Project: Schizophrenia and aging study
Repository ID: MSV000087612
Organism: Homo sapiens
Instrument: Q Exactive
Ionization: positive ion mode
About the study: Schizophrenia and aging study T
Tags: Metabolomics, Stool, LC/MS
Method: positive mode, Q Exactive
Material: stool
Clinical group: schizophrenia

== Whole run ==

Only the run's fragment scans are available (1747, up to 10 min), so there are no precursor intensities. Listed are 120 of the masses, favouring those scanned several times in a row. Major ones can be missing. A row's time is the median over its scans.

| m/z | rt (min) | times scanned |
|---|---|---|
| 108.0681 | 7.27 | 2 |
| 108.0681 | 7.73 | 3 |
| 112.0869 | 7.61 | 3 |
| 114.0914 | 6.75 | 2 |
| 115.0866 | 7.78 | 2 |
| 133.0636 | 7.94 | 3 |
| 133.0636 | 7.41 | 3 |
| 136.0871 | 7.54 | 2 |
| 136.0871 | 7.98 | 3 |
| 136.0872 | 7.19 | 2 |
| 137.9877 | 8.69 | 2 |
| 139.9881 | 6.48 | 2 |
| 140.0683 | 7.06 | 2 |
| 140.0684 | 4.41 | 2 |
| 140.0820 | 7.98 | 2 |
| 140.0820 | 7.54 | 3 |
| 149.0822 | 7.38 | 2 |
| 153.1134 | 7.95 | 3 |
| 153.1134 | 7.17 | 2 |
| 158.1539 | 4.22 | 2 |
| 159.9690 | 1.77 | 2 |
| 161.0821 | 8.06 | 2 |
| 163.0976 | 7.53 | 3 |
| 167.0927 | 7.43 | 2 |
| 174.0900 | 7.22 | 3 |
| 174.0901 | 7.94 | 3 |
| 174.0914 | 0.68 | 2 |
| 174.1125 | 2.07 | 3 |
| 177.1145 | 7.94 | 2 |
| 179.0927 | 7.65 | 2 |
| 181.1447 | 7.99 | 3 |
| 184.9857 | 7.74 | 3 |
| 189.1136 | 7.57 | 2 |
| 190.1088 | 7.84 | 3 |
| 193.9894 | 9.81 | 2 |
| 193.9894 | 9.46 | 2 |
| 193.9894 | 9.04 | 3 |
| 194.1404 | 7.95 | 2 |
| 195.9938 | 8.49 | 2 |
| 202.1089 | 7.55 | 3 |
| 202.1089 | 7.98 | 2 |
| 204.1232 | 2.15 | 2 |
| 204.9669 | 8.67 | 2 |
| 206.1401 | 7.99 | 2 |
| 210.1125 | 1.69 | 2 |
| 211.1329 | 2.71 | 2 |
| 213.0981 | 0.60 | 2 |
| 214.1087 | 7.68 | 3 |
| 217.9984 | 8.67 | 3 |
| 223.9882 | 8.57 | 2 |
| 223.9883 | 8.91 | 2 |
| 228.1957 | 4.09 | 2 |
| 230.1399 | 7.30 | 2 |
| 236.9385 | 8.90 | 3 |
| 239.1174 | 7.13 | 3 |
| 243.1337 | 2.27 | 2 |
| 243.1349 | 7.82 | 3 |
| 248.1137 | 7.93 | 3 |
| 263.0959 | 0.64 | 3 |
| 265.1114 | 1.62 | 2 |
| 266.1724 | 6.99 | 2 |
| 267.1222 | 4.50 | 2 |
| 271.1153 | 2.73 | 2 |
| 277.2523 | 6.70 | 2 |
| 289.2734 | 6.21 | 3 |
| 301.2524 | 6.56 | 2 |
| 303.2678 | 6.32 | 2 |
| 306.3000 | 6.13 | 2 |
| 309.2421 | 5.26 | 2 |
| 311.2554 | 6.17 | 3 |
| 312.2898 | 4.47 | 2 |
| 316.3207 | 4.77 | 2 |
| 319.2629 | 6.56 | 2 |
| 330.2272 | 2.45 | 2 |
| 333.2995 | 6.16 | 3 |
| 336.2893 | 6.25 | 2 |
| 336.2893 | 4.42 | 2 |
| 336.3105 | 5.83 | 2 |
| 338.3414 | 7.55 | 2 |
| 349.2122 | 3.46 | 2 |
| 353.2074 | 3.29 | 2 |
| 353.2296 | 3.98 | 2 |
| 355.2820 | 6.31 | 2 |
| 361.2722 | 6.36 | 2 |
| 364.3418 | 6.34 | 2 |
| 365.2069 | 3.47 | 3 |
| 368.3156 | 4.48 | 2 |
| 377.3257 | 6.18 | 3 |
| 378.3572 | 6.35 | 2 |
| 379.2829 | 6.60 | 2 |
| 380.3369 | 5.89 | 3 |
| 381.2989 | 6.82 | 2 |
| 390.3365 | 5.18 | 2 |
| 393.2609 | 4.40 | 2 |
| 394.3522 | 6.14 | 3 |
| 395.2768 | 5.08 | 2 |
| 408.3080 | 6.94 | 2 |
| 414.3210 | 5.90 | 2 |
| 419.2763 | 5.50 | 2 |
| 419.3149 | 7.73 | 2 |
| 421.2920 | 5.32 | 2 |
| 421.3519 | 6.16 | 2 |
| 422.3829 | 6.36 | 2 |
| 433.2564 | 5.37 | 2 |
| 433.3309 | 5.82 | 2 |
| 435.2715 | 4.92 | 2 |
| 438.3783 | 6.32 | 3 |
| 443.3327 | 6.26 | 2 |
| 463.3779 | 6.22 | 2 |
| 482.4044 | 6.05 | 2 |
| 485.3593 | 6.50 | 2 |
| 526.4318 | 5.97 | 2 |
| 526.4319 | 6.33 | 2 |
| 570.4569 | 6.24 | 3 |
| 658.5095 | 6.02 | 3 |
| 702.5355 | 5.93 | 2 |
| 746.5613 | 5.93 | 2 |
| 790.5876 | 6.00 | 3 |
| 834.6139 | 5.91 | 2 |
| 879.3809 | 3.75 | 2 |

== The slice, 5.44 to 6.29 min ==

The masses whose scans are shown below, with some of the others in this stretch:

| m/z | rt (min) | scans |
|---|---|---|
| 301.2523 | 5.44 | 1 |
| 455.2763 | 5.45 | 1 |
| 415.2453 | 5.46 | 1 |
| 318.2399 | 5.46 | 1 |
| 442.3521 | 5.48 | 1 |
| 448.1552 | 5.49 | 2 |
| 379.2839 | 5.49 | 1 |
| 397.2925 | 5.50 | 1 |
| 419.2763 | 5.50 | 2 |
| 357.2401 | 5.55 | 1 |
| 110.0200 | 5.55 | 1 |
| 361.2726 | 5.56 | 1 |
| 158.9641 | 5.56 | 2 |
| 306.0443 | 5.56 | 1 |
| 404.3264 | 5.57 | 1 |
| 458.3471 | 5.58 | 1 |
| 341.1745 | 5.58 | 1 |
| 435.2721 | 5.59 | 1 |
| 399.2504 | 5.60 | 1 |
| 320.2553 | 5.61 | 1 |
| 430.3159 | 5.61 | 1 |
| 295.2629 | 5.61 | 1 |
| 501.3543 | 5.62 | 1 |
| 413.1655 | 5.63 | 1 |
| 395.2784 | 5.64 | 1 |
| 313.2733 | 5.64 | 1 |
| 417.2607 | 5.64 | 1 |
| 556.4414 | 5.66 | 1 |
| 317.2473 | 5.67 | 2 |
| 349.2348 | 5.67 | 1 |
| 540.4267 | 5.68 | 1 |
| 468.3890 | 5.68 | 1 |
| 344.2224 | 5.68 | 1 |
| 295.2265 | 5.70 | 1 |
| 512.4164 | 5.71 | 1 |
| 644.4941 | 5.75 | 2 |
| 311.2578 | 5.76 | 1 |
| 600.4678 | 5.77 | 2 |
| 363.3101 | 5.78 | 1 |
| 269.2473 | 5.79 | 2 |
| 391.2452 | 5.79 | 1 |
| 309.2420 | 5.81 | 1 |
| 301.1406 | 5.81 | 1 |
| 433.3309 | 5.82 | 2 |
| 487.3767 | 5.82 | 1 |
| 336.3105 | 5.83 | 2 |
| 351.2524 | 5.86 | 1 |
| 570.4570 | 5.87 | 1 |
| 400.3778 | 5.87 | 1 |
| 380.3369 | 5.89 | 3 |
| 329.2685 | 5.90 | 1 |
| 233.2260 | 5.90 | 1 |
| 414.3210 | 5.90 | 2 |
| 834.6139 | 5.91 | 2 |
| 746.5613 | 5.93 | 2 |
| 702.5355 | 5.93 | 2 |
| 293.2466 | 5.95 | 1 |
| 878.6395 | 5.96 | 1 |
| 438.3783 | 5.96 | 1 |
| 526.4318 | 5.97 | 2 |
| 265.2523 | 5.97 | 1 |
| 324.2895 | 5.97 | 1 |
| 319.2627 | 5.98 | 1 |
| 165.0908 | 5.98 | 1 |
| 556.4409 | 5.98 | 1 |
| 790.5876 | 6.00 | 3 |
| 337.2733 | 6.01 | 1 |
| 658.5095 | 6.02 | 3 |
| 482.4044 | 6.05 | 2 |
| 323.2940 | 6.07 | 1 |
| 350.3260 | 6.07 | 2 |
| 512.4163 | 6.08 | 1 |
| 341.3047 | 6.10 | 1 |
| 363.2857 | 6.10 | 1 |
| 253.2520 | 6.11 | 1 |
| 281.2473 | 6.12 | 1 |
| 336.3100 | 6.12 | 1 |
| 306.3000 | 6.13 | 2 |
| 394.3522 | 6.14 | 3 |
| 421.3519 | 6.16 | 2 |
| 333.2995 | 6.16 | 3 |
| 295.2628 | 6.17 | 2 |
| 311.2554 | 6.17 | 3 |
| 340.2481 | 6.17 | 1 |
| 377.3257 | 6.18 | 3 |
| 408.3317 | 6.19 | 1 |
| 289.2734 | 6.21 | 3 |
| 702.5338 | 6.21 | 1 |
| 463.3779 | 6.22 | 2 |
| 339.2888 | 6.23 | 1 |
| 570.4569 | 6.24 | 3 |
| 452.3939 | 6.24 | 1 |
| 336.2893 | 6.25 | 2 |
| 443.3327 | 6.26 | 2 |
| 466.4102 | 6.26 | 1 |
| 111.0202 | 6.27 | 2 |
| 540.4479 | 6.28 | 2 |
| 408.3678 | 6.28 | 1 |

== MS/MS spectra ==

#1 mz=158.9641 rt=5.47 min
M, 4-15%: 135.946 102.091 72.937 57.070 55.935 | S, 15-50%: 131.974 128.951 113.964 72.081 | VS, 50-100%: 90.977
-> Reads as salt cluster ion. (p = 0.80)

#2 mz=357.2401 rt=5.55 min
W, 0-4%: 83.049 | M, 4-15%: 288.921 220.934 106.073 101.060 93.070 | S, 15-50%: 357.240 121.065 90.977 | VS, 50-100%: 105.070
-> Ion formula probably C21H34NaO3+. Another ion of the same compound would help confirm this. (p = 0.54)

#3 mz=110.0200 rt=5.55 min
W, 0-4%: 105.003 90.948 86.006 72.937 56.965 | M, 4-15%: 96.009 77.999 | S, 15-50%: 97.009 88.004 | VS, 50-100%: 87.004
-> Reads as inorganic or metal-containing ion. (p = 0.91)

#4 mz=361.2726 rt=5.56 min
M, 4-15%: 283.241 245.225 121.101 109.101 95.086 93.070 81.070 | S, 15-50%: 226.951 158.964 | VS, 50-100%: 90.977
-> Ion formula probably C23H37O3+. Another ion of the same compound would help confirm this. Much of the strong signal is not assigned to this ion.

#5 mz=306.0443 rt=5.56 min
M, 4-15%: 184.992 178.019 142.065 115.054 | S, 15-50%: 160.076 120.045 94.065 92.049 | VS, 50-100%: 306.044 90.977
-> Likely formula C16H13Cl2NO ([M+H]+, ion C16H14Cl2NO+). (p = 0.90)

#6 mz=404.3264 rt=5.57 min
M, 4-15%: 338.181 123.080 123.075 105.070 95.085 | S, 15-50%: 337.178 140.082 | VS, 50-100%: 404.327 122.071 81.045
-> Likely formula C24H41N3O2 ([M+H]+, ion C24H42N3O2+). (p = 0.85).
Candidates for C24H41N3O2 [M+H]+, with the chance of each: CCCCCCCCC=CCCCCCCCC(=O)OCc1cnc(C)nc1N (in silico): 0.18; something else: 0.82

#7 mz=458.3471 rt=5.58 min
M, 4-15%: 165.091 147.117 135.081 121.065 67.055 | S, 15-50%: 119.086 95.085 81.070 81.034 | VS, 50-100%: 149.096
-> Ion formula probably C25H48NO6+. The call may need more than this one scan. (p = 0.78).
Candidates for C25H44O6 [M+NH4]+, with the chance of each: CCCCCCC(C)(C)c1ccc(OCCOCCOCCOCCOCCO)cc1: 0.20; CCCCCCCCCc1ccc(OCCOCCOCCOCCOCCO)cc1: 0.18; something else: 0.62

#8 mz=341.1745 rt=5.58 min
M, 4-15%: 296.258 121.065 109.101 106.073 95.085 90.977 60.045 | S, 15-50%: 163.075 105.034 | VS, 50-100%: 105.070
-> Ion formula probably C21H25O4+. (p = 0.51).
Candidates for C21H24O4 [M+H]+, with the chance of each: 3,9-bis(4-methylphenyl)-2,4,8,10-tetraoxaspiro[5.5]undecane, Cc1ccc(C2OCC3(CO2)COC(c2ccc(C)cc2)OC3)cc1: 0.18; 3,9-bis(2-methylphenyl)-2,4,8,10-tetraoxaspiro[5.5]undecane, Cc1ccccc1C1OCC2(CO1)COC(c1ccccc1C)OC2: 0.03; something else: 0.79

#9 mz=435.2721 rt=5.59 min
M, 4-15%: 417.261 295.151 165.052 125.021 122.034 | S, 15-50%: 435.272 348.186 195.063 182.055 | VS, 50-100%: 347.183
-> Likely formula C23H40O6 ([M+Na]+, ion C23H40NaO6+). (p = 0.72)

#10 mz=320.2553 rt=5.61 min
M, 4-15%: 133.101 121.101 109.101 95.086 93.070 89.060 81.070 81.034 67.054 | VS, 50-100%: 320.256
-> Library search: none. No confident formula. Low-mass fragments fit 109.101 C8H13+, 95.086 C7H11+, 93.070 C7H9+, 81.070 C6H9+, 67.054 C5H7+.

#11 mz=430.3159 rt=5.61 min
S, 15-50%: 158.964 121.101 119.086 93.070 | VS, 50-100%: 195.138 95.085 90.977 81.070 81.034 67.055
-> Elutes with scan 9, and together they fit one molecule, C23H40O6, as [M+Na]+ there and [M+NH4]+ here. That would make the ion C23H44NO6+.

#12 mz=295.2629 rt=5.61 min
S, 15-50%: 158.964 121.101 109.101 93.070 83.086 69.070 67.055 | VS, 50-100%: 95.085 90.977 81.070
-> The ion is C19H35O2+. (p = 1.00)

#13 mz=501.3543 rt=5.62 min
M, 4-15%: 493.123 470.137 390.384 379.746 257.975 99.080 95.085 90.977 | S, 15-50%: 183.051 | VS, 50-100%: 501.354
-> The ion is C29H50NaO5+. Another ion of the same compound would help confirm this.

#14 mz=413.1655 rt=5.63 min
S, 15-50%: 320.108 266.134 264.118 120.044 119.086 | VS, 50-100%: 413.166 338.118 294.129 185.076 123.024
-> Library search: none. Candidate ion formulas, none certain: C26H22FN2O2+ 0.09. Low-mass fragments fit 119.086 C9H11+.

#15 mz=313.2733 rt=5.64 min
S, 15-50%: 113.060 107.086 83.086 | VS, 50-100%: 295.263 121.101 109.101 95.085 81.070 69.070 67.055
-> Level 3: related to FA 18:2;O, with +CH4 (+16.0313 Da). So [M+H]+ of C19H36O3. Treat the relationship as a lead only.

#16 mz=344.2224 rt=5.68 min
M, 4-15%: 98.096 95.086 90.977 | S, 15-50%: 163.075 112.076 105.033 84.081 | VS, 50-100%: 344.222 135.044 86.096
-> Level 3: C21H29NO3 | [M+H]+ | Piperolein B or isomer | O=C(CCCCCCC=Cc1ccc2c(c1)OCO2)N1CCCCC1

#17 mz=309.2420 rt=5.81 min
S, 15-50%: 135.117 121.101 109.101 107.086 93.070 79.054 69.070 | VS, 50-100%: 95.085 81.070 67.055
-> The ion is C19H33O3+. (p = 1.00)

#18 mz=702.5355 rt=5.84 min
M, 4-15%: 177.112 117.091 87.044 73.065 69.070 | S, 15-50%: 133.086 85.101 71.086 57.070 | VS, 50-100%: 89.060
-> Likely formula C35H72O12 ([M+NH4]+, ion C35H76NO12+). (p = 0.96)

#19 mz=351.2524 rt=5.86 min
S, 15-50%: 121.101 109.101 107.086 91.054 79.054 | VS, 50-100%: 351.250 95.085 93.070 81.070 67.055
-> Formula C21H34O4, ion [M+H]+. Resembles 10-Gingerol (c1(O)ccc(CCC(=O)CC(O)CCCCCCCCC)cc1OC) but not peak for peak; possibly an isomer. Chain, branch and double-bond positions are not determined.

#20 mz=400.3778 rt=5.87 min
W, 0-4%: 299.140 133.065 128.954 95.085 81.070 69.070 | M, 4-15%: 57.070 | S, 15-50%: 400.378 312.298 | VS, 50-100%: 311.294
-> The ion is C24H50NO3+. (p = 0.98).
Candidates for C24H50NO3 [M]+, with the chance of each: 2-hydroxyethyl-dimethyl-(2-octadecanoyloxyethyl)azanium, CCCCCCCCCCCCCCCCCC(=O)OCC[N+](C)(C)CCO: 0.42; something else: 0.58

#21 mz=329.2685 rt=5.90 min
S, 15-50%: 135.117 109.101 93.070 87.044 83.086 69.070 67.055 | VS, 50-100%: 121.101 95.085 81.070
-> Likely formula C19H36O4 ([M+H]+, ion C19H37O4+). (p = 0.82) Likely class: Fatty Acyls.

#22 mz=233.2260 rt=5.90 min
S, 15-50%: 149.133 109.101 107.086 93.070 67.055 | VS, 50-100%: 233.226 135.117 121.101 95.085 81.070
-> The ion is C17H29+. (p = 1.00).
Candidates for C17H30O [M+H-H2O]+, with the chance of each: heptadeca-7,9,12-trien-6-ol, CCCCC=CCC=CC=CC(O)CCCCC: 0.08; C=CCCCCCC(O)C=CC=CCCCCC (in silico): 0.04; something else: 0.88

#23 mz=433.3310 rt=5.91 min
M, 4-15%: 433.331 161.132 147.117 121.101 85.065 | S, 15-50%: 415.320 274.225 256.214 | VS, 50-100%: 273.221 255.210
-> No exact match. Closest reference: Tigogenin, CC1CCC2(OC1)OC1CC3C4CCC5CC(O)CCC5(C)C4CCC3(C)C1C2C ([M+H]+ 417.3363), shifted by +15.9949 (+O). That gives C27H44O4 ([M+H]+). The formula is firmer than the structure.

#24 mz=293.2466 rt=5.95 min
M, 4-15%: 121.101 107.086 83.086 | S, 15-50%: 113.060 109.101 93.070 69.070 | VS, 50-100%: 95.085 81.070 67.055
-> Elutes with scan 21, and the two masses fit one molecule, C19H36O4, as [M+H]+ there and [M+H-2H2O]+ here. The ion is then C19H33O2+.
Candidates for C19H32O2 [M+H]+, with the chance of each: 1-hydroxynonadeca-2,5,10-trien-4-one, CCCCCCCCC=CCCCC=CC(=O)C=CCO: 0.08; something else: 0.92

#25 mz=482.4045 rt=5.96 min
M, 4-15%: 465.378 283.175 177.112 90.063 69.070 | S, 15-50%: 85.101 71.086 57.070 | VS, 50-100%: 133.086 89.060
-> Likely formula C25H52O7 ([M+NH4]+, ion C25H56NO7+). (p = 1.00) Likely class: Organooxygen compounds.

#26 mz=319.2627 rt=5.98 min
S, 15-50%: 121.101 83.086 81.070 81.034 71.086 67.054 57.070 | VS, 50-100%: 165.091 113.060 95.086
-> The ion is C21H35O2+. (p = 0.93)

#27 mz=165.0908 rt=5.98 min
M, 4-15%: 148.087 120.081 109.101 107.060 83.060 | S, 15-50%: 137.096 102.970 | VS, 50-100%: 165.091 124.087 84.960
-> Likely formula C10H12O2 ([M+H]+, ion C10H13O2+).

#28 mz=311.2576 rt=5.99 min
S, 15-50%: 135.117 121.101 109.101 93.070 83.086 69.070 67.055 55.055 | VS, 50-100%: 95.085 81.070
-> The ion is C19H35O3+. (p = 1.00) Likely class: Fatty Acyls.

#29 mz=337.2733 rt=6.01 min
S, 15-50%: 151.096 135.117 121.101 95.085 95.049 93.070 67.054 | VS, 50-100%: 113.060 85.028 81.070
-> The ion is C21H37O3+. (p = 0.99)

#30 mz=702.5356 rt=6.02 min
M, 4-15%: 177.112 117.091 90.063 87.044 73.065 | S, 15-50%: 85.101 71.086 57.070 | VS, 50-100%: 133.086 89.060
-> Likely formula C35H72O12 ([M+NH4]+, ion C35H76NO12+). (p = 0.96) Likely class: Organooxygen compounds.

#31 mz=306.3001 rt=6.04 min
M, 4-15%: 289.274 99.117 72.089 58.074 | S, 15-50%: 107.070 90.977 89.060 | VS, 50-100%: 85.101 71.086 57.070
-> Likely formula C17H36O3 ([M+NH4]+, ion C17H40NO3+). (p = 0.97).
Candidates for C17H36O3 [M+NH4]+, with the chance of each: 2-(2-tridecoxyethoxy)ethanol, CCCCCCCCCCCCCOCCOCCO: 0.16; something else: 0.84

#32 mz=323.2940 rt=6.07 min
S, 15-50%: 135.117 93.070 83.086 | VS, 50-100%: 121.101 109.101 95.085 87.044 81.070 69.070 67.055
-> The ion is C21H39O2+. (p = 1.00)

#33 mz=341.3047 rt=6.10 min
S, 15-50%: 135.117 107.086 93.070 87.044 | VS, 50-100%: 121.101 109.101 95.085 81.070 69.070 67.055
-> Level 3: related to FA 22:1, with +O -CH2 (+1.9793 Da). Likely C21H40O3, observed as [M+H]+. The formula is firmer than the structure.

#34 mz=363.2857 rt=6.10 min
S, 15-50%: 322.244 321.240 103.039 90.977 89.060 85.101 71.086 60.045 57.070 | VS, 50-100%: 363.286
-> Comes out with scan 33, and together they fit one molecule, C21H40O3, as [M+H]+ there and [M+Na]+ here. The ion is then C21H40NaO3+.

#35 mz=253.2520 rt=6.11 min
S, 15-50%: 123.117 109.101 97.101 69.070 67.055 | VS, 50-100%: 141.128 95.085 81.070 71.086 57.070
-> The ion is C17H33O+. (p = 1.00)

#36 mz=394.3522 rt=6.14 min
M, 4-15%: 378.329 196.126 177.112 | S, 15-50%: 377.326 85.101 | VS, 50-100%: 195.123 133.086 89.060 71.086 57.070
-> Likely formula C21H44O5 ([M+NH4]+, ion C21H48NO5+). (p = 0.99)

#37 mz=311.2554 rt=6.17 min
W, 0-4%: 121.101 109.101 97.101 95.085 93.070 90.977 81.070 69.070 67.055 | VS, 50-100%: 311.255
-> Comes out with scan 31, and together they fit one molecule, C17H36O3, as [M+NH4]+ there and [M+Na]+ here. The ion is then C17H36NaO3+.

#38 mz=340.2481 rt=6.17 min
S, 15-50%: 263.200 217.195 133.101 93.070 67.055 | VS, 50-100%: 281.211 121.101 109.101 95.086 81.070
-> Likely formula C19H30O4 ([M+NH4]+, ion C19H34NO4+). (p = 0.99)

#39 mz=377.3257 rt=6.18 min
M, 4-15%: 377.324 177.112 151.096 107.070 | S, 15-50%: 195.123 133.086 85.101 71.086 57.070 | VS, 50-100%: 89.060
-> Elutes with scan 36, and the two masses fit one molecule, C21H44O5, as [M+NH4]+ there and [M+H]+ here. Tentatively 2-[2-[2-(2-tridecoxyethoxy)ethoxy]ethoxy]ethanol, CCCCCCCCCCCCCOCCOCCOCCOCCO or a related isomer (C21H44O5, [M+H]+). (p = 0.58)

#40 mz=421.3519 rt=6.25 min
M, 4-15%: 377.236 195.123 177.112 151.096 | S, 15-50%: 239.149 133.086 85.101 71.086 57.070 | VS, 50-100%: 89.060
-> Likely formula C23H48O6 ([M+H]+, ion C23H49O6+). (p = 0.98).
Candidates for C23H48O6 [M+H]+, with the chance of each: 2-[2-[2-[2-(2-tridecoxyethoxy)ethoxy]ethoxy]ethoxy]ethanol, CCCCCCCCCCCCCOCCOCCOCCOCCOCCO: 0.48; something else: 0.52

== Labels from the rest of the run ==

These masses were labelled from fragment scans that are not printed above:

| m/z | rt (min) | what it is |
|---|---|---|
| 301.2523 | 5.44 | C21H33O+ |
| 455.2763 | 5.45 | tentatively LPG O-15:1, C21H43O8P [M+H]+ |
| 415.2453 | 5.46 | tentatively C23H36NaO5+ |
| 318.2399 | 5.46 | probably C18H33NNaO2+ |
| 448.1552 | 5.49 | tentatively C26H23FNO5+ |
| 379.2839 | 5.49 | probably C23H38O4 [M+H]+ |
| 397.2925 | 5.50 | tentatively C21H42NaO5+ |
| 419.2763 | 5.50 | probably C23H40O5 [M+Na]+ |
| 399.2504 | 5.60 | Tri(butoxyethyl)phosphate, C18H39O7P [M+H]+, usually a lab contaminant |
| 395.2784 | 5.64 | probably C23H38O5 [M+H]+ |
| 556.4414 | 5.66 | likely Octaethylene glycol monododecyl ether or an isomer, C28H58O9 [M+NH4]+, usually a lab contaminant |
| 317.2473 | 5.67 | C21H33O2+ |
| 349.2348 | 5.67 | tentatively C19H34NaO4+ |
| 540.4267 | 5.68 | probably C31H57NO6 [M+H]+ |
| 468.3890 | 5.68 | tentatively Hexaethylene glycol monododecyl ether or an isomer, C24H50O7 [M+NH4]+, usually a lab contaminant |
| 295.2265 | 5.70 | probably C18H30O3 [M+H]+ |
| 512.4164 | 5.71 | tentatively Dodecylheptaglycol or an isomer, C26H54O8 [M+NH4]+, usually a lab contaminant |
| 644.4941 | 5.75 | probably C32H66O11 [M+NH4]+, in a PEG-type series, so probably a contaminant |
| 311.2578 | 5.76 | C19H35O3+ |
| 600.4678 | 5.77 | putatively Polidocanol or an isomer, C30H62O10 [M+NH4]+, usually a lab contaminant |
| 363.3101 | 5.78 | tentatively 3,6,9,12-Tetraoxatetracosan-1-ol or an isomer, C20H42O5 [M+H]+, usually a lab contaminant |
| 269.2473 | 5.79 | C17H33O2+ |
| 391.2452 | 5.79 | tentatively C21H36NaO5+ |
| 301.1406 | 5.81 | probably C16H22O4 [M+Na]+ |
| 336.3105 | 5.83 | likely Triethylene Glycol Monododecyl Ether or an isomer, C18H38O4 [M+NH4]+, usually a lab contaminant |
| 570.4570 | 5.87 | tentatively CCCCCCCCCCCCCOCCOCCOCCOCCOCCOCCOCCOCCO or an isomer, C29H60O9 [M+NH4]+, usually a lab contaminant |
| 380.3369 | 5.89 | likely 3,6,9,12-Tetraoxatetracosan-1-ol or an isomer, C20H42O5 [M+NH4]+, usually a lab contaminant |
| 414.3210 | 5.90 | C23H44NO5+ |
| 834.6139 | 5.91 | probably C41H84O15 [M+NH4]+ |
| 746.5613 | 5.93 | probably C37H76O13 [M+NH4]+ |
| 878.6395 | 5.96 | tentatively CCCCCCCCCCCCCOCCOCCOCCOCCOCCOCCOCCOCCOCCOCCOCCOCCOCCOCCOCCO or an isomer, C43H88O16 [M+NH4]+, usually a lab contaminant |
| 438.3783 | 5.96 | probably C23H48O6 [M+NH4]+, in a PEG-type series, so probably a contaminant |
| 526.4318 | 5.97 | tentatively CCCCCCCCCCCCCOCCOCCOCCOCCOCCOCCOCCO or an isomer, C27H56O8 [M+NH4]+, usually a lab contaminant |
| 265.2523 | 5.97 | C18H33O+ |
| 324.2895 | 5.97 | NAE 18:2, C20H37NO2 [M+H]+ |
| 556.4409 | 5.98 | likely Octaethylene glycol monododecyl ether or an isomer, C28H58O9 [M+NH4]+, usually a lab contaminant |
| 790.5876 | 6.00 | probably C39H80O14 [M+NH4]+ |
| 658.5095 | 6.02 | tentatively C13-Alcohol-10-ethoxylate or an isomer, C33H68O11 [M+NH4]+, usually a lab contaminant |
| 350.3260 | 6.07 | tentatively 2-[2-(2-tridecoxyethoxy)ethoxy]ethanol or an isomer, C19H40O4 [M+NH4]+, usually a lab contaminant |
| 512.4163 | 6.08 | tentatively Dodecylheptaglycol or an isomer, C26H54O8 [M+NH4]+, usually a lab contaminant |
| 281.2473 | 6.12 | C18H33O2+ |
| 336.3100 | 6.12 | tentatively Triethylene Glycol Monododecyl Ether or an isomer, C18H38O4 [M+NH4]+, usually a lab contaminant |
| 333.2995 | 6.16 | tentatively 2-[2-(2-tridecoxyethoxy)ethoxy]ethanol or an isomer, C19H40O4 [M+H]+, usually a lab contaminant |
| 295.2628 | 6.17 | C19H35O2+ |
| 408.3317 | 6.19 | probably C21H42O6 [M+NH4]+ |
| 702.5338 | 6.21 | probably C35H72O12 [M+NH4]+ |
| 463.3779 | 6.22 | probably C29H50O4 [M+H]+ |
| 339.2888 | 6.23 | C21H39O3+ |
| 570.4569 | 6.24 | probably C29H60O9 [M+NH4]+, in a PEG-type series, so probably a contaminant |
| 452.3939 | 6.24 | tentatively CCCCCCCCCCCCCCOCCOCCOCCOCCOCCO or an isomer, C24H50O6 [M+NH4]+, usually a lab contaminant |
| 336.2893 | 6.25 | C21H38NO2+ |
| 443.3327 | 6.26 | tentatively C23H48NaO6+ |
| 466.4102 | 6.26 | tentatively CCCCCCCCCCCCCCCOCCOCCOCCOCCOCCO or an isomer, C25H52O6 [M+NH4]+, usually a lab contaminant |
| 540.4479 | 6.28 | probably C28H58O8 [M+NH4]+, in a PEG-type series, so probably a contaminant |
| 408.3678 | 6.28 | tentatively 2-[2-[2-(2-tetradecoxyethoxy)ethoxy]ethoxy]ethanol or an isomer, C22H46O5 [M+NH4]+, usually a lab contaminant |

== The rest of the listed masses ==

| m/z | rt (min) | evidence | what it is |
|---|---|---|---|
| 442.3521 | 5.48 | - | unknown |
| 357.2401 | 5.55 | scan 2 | tentatively C21H34NaO3+ |
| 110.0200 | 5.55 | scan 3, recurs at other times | probably an inorganic or metal-containing ion (perhaps background, or a peak's tail) |
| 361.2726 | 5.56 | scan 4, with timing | probably [M+H-2H2O]+ of the molecule that gives 419.2763 (C23H40O5) |
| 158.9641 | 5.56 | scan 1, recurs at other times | probably a salt cluster ion (perhaps background, or a peak's tail) |
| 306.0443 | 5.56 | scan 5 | probably C16H13Cl2NO [M+H]+ |
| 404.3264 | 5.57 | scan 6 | probably C24H41N3O2 [M+H]+ |
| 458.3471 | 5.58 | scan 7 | tentatively C25H48NO6+ |
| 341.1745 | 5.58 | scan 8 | tentatively C21H25O4+ |
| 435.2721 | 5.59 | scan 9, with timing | probably [M+Na]+ of the molecule that gives 430.3159 (C23H40O6) |
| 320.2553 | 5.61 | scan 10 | unknown |
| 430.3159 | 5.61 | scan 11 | probably C23H40O6 [M+NH4]+ |
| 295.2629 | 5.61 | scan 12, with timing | probably [M+H-H2O]+ of the molecule that gives 313.2733 (C19H36O3) |
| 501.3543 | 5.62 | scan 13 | probably C29H50NaO5+ |
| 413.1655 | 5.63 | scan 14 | unknown |
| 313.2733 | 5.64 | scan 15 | probably C19H36O3 [M+H]+ |
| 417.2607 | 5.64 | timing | probably [M+Na]+ of the molecule that gives 395.2784 (C23H38O5) |
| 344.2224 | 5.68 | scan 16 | tentatively Piperolein B or an isomer, C21H29NO3 [M+H]+ |
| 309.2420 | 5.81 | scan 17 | C19H33O3+ |
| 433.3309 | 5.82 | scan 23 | probably C27H44O4 [M+H]+ |
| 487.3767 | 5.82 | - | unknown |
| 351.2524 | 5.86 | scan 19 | tentatively 10-Gingerol or an isomer, C21H34O4 [M+H]+ |
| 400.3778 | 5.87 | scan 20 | C24H50NO3+ |
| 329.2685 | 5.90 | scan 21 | probably C19H36O4 [M+H]+ |
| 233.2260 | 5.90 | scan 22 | C17H29+ |
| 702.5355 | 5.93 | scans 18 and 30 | probably C35H72O12 [M+NH4]+ |
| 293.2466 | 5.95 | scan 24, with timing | probably [M+H-2H2O]+ of the molecule that gives 329.2685 (C19H36O4) |
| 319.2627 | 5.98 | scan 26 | C21H35O2+ |
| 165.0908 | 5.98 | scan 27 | probably C10H12O2 [M+H]+ |
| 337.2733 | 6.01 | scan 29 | C21H37O3+ |
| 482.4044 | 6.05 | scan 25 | probably C25H52O7 [M+NH4]+, in a PEG-type series, so probably a contaminant |
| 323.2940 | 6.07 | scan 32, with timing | probably [M+H-H2O]+ of the molecule that gives 341.3047 (C21H40O3) |
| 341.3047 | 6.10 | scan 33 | probably C21H40O3 [M+H]+ |
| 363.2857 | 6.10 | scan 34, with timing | probably [M+Na]+ of the molecule that gives 341.3047 (C21H40O3) |
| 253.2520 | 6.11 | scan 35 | C17H33O+ |
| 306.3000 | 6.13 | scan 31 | probably C17H36O3 [M+NH4]+, in a PEG-type series, so probably a contaminant |
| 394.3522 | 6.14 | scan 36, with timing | probably [M+NH4]+ of the molecule that gives 377.3257 (C21H44O5), usually a lab contaminant |
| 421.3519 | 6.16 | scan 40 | probably C23H48O6 [M+H]+, in a PEG-type series, so probably a contaminant |
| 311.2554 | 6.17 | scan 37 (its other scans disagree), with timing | probably [M+Na]+ of the molecule that gives 306.3000 (C17H36O3), in a PEG-type series, so probably a contaminant |
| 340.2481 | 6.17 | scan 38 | probably C19H30O4 [M+NH4]+ |
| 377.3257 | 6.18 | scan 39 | tentatively 2-[2-[2-(2-tridecoxyethoxy)ethoxy]ethoxy]ethanol or an isomer, C21H44O5 [M+H]+, usually a lab contaminant |
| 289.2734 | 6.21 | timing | probably [M+H]+ of the molecule that gives 306.3000 (C17H36O3), in a PEG-type series, so probably a contaminant |
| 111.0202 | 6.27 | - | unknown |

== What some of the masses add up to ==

- At 5.50 min, 2 masses probably come from one molecule, C23H40O5: 419.2763 [M+Na]+ and 361.2726 [M+H-2H2O]+.
- At 5.61 min, 2 masses probably come from one molecule, C23H40O6: 430.3159 [M+NH4]+ and 435.2721 [M+Na]+.
- At 5.64 min, 2 masses probably come from one molecule, C23H38O5: 395.2784 [M+H]+ and 417.2607 [M+Na]+.
- At 5.64 min, 2 masses probably come from one molecule, C19H36O3: 313.2733 [M+H]+ and 295.2629 [M+H-H2O]+.
- At 5.90 min, 2 masses probably come from one molecule, C19H36O4: 329.2685 [M+H]+ and 293.2466 [M+H-2H2O]+.
- At 6.10 min, 3 masses probably come from one molecule, C21H40O3: 341.3047 [M+H]+, 363.2857 [M+Na]+ and 323.2940 [M+H-H2O]+.
- At 6.13 min, 3 masses probably come from one molecule, C17H36O3, in a PEG-type series, so probably a contaminant: 306.3000 [M+NH4]+, 289.2734 [M+H]+ and 311.2554 [M+Na]+.
- At 6.18 min, 2 masses probably come from one molecule, tentatively 2-[2-[2-(2-tridecoxyethoxy)ethoxy]ethoxy]ethanol or an isomer (C21H44O5), usually a lab contaminant: 377.3257 [M+H]+ and 394.3522 [M+NH4]+.